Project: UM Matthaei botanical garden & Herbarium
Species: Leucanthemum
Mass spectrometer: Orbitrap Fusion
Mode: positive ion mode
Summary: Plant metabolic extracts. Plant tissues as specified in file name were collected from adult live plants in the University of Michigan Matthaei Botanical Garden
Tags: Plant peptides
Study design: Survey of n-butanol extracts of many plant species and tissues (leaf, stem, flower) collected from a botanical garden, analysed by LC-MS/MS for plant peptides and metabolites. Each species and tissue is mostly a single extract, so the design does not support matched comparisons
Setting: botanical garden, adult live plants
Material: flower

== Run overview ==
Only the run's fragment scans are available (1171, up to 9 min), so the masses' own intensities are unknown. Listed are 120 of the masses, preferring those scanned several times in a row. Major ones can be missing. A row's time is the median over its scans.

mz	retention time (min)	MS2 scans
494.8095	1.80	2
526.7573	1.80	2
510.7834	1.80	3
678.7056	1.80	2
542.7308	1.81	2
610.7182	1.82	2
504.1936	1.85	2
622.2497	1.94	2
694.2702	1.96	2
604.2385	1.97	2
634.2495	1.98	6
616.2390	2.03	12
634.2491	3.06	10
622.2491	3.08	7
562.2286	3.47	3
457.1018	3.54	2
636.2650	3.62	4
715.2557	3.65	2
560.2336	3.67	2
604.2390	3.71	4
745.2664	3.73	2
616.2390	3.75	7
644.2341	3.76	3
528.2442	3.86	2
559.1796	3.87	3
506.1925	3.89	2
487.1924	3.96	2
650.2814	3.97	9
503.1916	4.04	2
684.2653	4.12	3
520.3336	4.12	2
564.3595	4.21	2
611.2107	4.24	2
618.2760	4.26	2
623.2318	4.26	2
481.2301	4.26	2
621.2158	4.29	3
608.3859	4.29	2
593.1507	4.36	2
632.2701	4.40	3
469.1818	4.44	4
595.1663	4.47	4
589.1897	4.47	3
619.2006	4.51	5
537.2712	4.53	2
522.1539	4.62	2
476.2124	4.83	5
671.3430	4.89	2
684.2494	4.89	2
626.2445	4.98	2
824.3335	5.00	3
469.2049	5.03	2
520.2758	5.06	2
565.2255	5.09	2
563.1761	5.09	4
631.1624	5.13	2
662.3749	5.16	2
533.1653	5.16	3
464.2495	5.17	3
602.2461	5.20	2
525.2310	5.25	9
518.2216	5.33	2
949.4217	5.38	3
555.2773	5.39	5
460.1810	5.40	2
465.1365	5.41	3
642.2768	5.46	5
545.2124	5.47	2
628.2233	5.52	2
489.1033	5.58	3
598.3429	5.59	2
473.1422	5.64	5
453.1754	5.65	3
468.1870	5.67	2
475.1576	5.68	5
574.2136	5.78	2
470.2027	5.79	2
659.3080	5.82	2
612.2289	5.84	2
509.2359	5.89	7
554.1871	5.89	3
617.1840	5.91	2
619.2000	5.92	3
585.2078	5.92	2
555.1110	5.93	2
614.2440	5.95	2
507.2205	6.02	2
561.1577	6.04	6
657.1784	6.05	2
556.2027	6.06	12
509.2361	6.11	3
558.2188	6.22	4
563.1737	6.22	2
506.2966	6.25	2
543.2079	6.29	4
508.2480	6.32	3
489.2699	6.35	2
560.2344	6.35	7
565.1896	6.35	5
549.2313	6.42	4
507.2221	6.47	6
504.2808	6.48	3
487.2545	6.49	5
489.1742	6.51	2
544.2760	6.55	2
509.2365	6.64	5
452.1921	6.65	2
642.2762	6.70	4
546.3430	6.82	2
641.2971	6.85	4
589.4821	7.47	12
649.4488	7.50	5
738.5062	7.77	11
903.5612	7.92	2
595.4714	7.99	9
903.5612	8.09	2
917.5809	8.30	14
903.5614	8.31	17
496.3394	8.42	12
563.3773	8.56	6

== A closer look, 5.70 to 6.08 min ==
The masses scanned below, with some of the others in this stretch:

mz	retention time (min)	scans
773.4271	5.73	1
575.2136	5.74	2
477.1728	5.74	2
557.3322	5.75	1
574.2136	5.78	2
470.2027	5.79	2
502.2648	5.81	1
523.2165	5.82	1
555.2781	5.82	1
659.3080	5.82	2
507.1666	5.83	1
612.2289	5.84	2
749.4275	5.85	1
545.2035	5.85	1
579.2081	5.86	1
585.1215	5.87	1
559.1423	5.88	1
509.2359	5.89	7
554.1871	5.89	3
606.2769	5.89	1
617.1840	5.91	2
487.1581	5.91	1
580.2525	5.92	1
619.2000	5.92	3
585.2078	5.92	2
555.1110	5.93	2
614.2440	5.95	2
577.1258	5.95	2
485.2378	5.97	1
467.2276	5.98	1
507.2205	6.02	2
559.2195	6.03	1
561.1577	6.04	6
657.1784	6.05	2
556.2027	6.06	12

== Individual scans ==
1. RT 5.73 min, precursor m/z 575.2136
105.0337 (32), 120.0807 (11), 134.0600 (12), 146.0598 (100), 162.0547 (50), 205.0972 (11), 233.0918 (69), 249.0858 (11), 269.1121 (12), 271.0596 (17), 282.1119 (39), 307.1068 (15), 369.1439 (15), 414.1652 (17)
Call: Fragments with one fitting formula: 120.0807 C8H10N+.

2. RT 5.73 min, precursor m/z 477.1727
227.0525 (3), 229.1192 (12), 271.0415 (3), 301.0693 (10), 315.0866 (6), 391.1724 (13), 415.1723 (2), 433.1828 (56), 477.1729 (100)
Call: Assigned ions: 433.1828 C21H30NaO8+, 391.1724 C19H28NaO7+, 315.0866 C15H16NaO6+, 301.0693 C14H14NaO6+, 271.0415 C9H12NaO8+, 229.1192 C13H18NaO2+. Likely formula C22H30O10 ([M+Na]+, ion C22H30NaO10+).

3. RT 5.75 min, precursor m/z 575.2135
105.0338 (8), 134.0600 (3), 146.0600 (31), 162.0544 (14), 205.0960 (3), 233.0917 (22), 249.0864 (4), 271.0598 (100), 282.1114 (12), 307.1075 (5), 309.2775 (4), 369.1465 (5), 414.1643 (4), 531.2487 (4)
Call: Likely formula C27H36O12 ([M+Na]+, ion C27H36NaO12+). This scan alone may not settle the call.

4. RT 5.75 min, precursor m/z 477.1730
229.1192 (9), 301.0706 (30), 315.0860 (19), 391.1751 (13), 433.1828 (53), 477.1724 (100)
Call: Neutral losses: CO2 to 433.1828, C3H2O3 to 391.1751. Fragment formulas: 433.1828 C21H30NaO8+, 301.0706 C14H14NaO6+. Tentative composition C22H30NaO10+.

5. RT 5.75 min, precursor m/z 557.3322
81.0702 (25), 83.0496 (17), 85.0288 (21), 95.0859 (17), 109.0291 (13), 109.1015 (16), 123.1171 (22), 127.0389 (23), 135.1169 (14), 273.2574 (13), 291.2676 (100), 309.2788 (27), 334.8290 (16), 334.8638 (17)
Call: Assigned ions: 309.2788 C20H37O2+, 291.2676 C20H35O+, 81.0702 C6H9+. Ion formula C29H49O10+; adduct and structure open.

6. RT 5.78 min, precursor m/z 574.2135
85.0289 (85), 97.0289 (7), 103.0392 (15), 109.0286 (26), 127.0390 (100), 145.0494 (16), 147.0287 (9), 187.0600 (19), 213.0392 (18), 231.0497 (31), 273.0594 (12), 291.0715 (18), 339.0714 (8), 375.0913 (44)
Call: Likely formula C25H32O14 ([M+NH4]+, ion C25H36NO14+).

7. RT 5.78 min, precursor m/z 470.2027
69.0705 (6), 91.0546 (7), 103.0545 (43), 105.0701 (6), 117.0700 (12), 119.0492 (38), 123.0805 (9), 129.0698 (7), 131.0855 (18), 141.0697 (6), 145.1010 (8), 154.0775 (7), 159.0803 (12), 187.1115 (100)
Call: Peaks explained: 187.1115 C13H15O+, 119.0492 C8H7O+, 103.0545 C8H7+. Tentative composition C22H32NO10+.

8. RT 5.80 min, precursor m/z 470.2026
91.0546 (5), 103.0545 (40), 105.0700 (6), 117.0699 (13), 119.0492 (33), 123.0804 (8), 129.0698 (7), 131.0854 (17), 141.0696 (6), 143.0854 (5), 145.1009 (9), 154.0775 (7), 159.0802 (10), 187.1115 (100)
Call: Assigned ions: 187.1115 C13H15O+, 103.0545 C8H7+. Tentative composition C22H32NO10+.

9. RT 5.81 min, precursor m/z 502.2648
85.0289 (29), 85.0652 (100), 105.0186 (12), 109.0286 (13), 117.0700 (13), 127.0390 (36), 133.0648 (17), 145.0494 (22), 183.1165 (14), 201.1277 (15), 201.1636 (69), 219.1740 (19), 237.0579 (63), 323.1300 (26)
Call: Tentative composition C24H40NO10+.

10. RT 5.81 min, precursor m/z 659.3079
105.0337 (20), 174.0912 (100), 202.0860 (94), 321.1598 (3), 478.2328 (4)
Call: Tentative composition C36H43N4O8+.

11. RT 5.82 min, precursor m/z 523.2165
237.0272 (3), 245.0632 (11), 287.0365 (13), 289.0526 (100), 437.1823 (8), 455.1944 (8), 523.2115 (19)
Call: Likely formula C24H36O11 ([M+Na]+, ion C24H36NaO11+).

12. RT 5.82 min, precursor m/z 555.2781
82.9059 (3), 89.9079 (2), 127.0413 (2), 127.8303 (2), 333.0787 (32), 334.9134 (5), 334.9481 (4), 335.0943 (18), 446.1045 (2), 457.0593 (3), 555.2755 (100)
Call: Likely formula C26H44O11 ([M+Na]+, ion C26H44NaO11+). This scan alone may not settle the call.

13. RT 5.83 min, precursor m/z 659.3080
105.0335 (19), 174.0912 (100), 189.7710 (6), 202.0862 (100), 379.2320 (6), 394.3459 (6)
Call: Tentative composition C36H43N4O8+.

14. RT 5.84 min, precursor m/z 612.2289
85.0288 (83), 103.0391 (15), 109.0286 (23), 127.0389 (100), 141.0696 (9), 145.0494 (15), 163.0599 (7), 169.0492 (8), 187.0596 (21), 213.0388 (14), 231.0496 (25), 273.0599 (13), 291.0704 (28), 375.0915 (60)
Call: Likely formula C28H34O14 ([M+NH4]+, ion C28H38NO14+).

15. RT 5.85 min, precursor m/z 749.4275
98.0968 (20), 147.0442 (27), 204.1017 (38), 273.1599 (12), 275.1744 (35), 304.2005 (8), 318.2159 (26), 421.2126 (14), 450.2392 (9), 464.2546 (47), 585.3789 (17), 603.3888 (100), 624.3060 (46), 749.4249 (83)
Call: Fragments with one fitting formula: 98.0968 C6H12N+.

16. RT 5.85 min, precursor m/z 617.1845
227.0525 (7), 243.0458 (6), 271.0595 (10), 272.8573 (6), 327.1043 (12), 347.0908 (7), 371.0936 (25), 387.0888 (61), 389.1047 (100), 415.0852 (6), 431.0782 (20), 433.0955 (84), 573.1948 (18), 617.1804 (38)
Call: Elutes with scan 14, and together they fit one molecule, C28H34O14, as [M+NH4]+ there and [M+Na]+ here. The ion is then C28H34NaO14+.

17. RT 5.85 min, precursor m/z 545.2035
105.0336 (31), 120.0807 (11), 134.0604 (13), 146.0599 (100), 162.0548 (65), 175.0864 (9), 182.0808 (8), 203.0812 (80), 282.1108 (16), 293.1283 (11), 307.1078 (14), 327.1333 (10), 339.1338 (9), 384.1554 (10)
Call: Fragments with one fitting formula: 120.0807 C8H10N+.

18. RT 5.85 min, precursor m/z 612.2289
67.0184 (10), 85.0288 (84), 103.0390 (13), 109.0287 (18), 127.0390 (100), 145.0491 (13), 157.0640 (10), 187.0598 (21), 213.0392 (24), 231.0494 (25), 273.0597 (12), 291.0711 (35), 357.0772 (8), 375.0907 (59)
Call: Likely formula C28H34O14 ([M+NH4]+, ion C28H38NO14+).

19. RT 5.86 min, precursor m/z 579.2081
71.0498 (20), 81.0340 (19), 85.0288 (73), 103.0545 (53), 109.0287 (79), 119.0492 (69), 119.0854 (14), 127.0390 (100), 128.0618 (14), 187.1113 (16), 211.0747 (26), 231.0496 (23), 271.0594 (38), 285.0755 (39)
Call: Tentative composition C28H35O13+.

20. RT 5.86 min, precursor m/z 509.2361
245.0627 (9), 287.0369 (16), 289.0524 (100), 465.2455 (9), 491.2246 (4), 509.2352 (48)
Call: Likely formula C24H38O10 ([M+Na]+, ion C24H38NaO10+).

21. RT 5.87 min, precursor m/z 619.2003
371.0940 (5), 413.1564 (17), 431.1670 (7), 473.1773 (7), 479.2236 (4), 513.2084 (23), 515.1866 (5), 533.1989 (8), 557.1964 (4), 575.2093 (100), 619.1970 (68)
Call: Peaks explained: 575.2093 C27H36NaO12+, 513.2084 C26H34NaO9+. Likely formula C28H36O14 ([M+Na]+, ion C28H36NaO14+).

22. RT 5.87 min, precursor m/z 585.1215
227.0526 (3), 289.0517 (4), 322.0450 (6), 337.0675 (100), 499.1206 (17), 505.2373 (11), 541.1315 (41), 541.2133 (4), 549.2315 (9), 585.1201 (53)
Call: Fragments: 541.1315 C25H26NaO12+, 337.0675 C17H14NaO6+. Likely formula C26H26O14 ([M+Na]+, ion C26H26NaO14+).

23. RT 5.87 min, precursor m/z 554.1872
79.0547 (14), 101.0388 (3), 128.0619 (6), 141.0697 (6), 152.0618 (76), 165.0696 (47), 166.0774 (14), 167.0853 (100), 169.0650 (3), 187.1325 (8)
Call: Likely formula C25H28O13 ([M+NH4]+, ion C25H32NO13+). This ion alone may not settle the call.

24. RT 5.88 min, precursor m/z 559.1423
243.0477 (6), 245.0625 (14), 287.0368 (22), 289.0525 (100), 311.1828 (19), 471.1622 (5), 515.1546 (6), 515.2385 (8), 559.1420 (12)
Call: Appears at about the same time as scan 23, and together they fit one molecule, C25H28O13, as [M+NH4]+ there and [M+Na]+ here. The ion is then C25H28NaO13+.

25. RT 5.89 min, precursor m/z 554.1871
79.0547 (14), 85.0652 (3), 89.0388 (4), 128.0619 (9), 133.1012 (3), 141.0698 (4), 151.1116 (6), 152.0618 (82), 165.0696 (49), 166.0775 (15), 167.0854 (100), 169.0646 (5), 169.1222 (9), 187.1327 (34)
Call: Likely formula C25H28O13 ([M+NH4]+, ion C25H32NO13+). This ion alone may not settle the call.

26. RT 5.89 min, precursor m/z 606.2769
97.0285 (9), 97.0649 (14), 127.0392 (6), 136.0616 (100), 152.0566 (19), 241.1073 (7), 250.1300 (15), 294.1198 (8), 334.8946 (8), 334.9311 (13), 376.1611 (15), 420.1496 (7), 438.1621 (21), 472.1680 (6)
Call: Tentative composition C27H44NO14+. This scan alone may not settle the call.

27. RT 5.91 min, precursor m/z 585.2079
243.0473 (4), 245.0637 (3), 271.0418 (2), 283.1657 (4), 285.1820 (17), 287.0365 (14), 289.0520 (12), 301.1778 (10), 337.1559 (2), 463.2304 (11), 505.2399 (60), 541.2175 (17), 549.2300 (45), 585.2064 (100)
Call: Neutral losses: HCl to 549.2300, CO2 to 541.2175.

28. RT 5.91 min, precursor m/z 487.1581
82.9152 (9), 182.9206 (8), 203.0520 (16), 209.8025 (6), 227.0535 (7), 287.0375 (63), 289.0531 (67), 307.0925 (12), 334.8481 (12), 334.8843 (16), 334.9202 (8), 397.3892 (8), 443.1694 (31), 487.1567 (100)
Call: Fragments: 443.1694 C22H28NaO8+, 289.0531 C9H14NaO9+, 287.0375 C9H12NaO9+. Likely formula C23H28O10 ([M+Na]+, ion C23H28NaO10+). Likely class: Fatty Acyls.

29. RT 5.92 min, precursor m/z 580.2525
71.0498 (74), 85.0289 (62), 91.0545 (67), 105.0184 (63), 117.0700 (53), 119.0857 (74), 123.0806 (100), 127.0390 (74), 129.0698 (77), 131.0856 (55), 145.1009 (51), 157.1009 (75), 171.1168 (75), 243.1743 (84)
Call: Fragments with one fitting formula: 171.1168 C13H15+, 157.1009 C12H13+, 129.0698 C10H9+, 119.0857 C9H11+, 71.0498 C4H7O+. Tentative formulas, best first: C25H43NO12P+, score 0.14.

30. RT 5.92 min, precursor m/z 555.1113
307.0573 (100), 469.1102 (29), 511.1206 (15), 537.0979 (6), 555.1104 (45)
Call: Neutral losses: CO2 to 511.1206, C3H2O3 to 469.1102. [M+Na]+ of C25H24O13; probably Biochanin A 7-(6-malonylglucoside), COc1ccc(-c2coc3cc(OC4OC(COC(=O)CC(=O)O)C(O)C(O)C4O)cc(O)c3c2=O)cc1 or a near isomer.
Structure candidates for C25H24O13 [M+Na]+, most likely first: Biochanin A 7-(6-malonylglucoside), COc1ccc(-c2coc3cc(OC4OC(COC(=O)CC(=O)O)C(O)C(O)C4O)cc(O)c3c2=O)cc1 (0.11); COc1ccc(-c2cc(=O)c3c(O)cc(OC4OC(COC(=O)CC(=O)O)C(O)C(O)C4O)cc3o2)cc1 (0.07); none of these (0.82)

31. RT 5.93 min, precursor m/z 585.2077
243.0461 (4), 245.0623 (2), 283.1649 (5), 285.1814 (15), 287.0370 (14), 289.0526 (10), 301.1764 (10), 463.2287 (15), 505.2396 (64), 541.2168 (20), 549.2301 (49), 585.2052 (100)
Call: Neutral losses: HCl to 549.2301, CO2 to 541.2168.

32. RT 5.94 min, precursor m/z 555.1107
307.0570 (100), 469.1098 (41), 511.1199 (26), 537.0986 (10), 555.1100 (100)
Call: Neutral losses: CO2 to 511.1199, C3H2O3 to 469.1098. Assigned product ions: 537.0986 C25H22NaO12+, 511.1199 C24H24NaO11+, 307.0570 C16H12NaO5+. [M+Na]+ of C25H24O13; probably Biochanin A 7-(6-malonylglucoside), COc1ccc(-c2coc3cc(OC4OC(COC(=O)CC(=O)O)C(O)C(O)C4O)cc(O)c3c2=O)cc1 or a near isomer.
Structure candidates for C25H24O13 [M+Na]+, most likely first: Biochanin A 7-(6-malonylglucoside), COc1ccc(-c2coc3cc(OC4OC(COC(=O)CC(=O)O)C(O)C(O)C4O)cc(O)c3c2=O)cc1 (0.11); COc1ccc(-c2cc(=O)c3c(O)cc(OC4OC(COC(=O)CC(=O)O)C(O)C(O)C4O)cc3o2)cc1 (0.07); none of these (0.82)

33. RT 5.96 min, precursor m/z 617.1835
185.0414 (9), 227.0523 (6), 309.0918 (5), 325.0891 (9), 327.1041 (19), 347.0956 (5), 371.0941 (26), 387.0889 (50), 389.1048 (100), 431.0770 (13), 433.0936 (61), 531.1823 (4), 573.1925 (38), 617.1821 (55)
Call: Comes out with scan 14, and the two masses fit one molecule, C28H34O14, as [M+NH4]+ there and [M+Na]+ here. So this ion is probably C28H34NaO14+.

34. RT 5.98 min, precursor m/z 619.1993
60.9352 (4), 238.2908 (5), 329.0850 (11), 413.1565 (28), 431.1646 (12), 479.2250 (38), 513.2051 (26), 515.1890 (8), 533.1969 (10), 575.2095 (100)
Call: Peaks explained: 575.2095 C27H36NaO12+, 533.1969 C25H34NaO11+, 413.1565 C21H26NaO7+. Likely formula C28H36O14 ([M+Na]+, ion C28H36NaO14+).

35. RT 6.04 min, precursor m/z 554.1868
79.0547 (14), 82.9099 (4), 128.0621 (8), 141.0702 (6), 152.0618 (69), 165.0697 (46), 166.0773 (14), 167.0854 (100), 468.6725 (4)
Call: Tentative composition C25H32NO13+. This ion alone may not settle the call.

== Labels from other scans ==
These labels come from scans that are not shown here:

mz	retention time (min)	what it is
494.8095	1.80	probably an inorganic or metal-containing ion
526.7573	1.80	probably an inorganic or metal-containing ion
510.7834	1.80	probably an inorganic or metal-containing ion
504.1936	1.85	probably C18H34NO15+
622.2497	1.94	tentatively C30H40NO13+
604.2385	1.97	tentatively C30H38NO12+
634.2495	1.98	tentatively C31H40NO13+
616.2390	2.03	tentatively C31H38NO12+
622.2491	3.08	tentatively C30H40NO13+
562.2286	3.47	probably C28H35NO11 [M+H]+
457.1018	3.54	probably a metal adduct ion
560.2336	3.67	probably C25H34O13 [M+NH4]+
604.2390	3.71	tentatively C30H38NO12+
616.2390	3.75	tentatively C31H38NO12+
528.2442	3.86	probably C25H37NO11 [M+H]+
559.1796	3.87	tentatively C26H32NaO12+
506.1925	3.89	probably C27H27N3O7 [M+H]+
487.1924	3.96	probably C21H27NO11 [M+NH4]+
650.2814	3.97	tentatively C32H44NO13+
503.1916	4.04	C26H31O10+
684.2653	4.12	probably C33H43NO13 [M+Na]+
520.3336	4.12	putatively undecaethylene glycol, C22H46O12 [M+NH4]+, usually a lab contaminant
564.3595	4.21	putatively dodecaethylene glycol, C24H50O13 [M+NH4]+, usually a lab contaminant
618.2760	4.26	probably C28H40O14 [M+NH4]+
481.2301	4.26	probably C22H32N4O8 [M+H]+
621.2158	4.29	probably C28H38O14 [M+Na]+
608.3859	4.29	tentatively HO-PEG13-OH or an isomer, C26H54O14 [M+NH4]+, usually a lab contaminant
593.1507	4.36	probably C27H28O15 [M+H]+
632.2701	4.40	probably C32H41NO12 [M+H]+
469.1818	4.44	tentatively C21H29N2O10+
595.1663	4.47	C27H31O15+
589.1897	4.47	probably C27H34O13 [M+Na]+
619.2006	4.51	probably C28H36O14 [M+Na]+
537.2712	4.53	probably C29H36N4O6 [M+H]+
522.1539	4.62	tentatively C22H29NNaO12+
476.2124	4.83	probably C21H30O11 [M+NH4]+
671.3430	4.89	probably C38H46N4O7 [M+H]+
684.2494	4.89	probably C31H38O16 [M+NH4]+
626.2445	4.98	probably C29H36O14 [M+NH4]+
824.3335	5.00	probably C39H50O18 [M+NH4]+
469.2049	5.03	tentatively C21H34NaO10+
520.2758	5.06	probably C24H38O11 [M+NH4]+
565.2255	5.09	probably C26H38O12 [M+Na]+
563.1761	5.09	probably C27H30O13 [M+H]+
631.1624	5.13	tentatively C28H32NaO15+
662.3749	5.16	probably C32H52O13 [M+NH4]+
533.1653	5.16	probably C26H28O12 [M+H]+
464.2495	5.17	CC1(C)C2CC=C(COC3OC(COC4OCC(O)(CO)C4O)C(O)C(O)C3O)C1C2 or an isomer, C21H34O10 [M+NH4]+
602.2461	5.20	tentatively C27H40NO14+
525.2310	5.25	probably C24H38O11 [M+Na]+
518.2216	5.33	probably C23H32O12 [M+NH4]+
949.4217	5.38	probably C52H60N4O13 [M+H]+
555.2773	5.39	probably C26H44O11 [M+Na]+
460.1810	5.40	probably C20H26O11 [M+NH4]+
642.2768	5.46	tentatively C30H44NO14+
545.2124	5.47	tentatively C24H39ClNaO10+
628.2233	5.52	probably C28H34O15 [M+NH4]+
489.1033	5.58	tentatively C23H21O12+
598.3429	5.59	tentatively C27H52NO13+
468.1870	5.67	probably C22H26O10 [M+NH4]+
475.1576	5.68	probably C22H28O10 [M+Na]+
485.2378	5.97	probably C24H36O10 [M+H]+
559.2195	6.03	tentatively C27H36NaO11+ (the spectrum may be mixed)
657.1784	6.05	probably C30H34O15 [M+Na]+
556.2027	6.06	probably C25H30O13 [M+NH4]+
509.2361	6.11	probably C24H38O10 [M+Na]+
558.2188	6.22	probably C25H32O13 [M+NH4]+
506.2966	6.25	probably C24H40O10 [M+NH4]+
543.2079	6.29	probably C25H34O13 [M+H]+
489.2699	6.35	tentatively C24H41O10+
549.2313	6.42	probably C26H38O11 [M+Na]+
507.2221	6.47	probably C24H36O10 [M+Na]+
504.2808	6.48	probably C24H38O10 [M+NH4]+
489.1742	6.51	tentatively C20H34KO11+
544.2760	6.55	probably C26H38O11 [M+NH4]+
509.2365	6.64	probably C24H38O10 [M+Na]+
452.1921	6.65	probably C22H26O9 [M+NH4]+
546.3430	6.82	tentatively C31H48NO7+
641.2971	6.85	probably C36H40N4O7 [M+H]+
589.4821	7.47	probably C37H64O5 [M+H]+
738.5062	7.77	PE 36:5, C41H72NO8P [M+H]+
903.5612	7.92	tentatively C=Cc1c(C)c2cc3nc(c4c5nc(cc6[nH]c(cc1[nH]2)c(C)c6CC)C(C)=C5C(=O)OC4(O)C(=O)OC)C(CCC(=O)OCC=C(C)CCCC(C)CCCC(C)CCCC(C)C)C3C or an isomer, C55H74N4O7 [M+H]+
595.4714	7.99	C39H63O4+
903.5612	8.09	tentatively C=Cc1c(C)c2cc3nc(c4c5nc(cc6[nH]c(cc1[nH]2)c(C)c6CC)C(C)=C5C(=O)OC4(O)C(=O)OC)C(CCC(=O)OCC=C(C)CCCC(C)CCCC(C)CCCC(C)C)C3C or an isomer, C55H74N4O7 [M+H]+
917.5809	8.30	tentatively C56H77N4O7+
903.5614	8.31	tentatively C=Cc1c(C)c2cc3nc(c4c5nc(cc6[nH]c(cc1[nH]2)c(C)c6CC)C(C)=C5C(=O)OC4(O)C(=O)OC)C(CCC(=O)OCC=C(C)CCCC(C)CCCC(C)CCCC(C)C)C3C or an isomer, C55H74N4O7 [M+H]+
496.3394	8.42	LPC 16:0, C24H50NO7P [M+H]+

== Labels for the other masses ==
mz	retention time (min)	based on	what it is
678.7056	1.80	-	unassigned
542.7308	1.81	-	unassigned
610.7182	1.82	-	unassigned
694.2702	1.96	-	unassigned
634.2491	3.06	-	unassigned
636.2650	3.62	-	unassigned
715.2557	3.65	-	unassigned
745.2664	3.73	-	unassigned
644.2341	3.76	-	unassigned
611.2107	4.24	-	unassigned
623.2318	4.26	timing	probably [M+Na]+ of the molecule that gives 618.2760 (C28H40O14)
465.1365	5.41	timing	probably [M+Na]+ of the molecule that gives 460.1810 (C20H26O11)
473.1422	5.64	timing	probably [M+Na]+ of the molecule that gives 468.1870 (C22H26O10)
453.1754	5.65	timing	probably [M+H]+ of the molecule that gives 475.1576 (C22H28O10)
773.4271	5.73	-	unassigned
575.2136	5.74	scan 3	probably C27H36O12 [M+Na]+
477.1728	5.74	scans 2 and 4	probably C22H30O10 [M+Na]+
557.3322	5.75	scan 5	C29H49O10+
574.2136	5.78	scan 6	probably C25H32O14 [M+NH4]+
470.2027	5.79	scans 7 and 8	tentatively C22H32NO10+
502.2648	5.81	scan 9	tentatively C24H40NO10+
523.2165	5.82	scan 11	probably C24H36O11 [M+Na]+
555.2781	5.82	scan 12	probably C26H44O11 [M+Na]+
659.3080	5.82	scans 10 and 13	tentatively C36H43N4O8+
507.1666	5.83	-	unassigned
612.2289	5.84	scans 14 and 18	probably C28H34O14 [M+NH4]+
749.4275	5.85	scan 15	unassigned
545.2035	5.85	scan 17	unassigned
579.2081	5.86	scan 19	tentatively C28H35O13+
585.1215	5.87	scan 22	probably C26H26O14 [M+Na]+
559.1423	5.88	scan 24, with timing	probably [M+Na]+ of the molecule that gives 554.1871 (C25H28O13)
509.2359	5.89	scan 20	probably C24H38O10 [M+Na]+
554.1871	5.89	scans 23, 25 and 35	probably C25H28O13 [M+NH4]+
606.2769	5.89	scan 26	tentatively C27H44NO14+
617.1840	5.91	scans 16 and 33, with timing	probably [M+Na]+ of the molecule that gives 612.2289 (C28H34O14)
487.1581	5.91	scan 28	probably C23H28O10 [M+Na]+
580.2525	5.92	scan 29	unassigned
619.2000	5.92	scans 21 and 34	probably C28H36O14 [M+Na]+
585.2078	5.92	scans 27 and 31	unassigned
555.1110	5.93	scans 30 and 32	likely Biochanin A 7-(6-malonylglucoside) or an isomer, C25H24O13 [M+Na]+
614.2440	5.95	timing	probably [M+NH4]+ of the molecule that gives 619.2000 (C28H36O14)
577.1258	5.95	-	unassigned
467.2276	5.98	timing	probably [M+H-H2O]+ of the molecule that gives 485.2378 (C24H36O10)
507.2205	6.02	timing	probably [M+Na]+ of the molecule that gives 485.2378 (C24H36O10)
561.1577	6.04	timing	probably [M+Na]+ of the molecule that gives 556.2027 (C25H30O13)
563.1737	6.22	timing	probably [M+Na]+ of the molecule that gives 558.2188 (C25H32O13)
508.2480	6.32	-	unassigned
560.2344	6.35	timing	probably [M+NH4]+ of the molecule that gives 543.2079 (C25H34O13)
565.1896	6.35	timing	probably [M+Na]+ of the molecule that gives 543.2079 (C25H34O13)
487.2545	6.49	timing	probably [M+H]+ of the molecule that gives 504.2808 (C24H38O10)
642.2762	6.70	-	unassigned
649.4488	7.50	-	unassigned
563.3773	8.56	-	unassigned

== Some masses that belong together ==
- At 4.26 min, 2 masses probably come from one molecule, C28H40O14: 618.2760 [M+NH4]+ and 623.2318 [M+Na]+.
- At 5.40 min, 2 masses probably come from one molecule, C20H26O11: 460.1810 [M+NH4]+ and 465.1365 [M+Na]+.
- At 5.67 min, 2 masses probably come from one molecule, C22H26O10: 468.1870 [M+NH4]+ and 473.1422 [M+Na]+.
- At 5.68 min, 2 masses probably come from one molecule, C22H28O10: 475.1576 [M+Na]+ and 453.1754 [M+H]+.
- At 5.84 min, 2 masses probably come from one molecule, C28H34O14: 612.2289 [M+NH4]+ and 617.1840 [M+Na]+.
- At 5.89 min, 2 masses probably come from one molecule, C25H28O13: 554.1871 [M+NH4]+ and 559.1423 [M+Na]+.
- At 5.92 min, 2 masses probably come from one molecule, C28H36O14: 619.2000 [M+Na]+ and 614.2440 [M+NH4]+.
- At 5.97 min, 3 masses probably come from one molecule, C24H36O10: 485.2378 [M+H]+, 507.2205 [M+Na]+ and 467.2276 [M+H-H2O]+.
- At 6.06 min, 2 masses probably come from one molecule, C25H30O13: 556.2027 [M+NH4]+ and 561.1577 [M+Na]+.
- At 6.22 min, 2 masses probably come from one molecule, C25H32O13: 558.2188 [M+NH4]+ and 563.1737 [M+Na]+.
- At 6.29 min, 3 masses probably come from one molecule, C25H34O13: 543.2079 [M+H]+, 565.1896 [M+Na]+ and 560.2344 [M+NH4]+.
- At 6.48 min, 2 masses probably come from one molecule, C24H38O10: 504.2808 [M+NH4]+ and 487.2545 [M+H]+.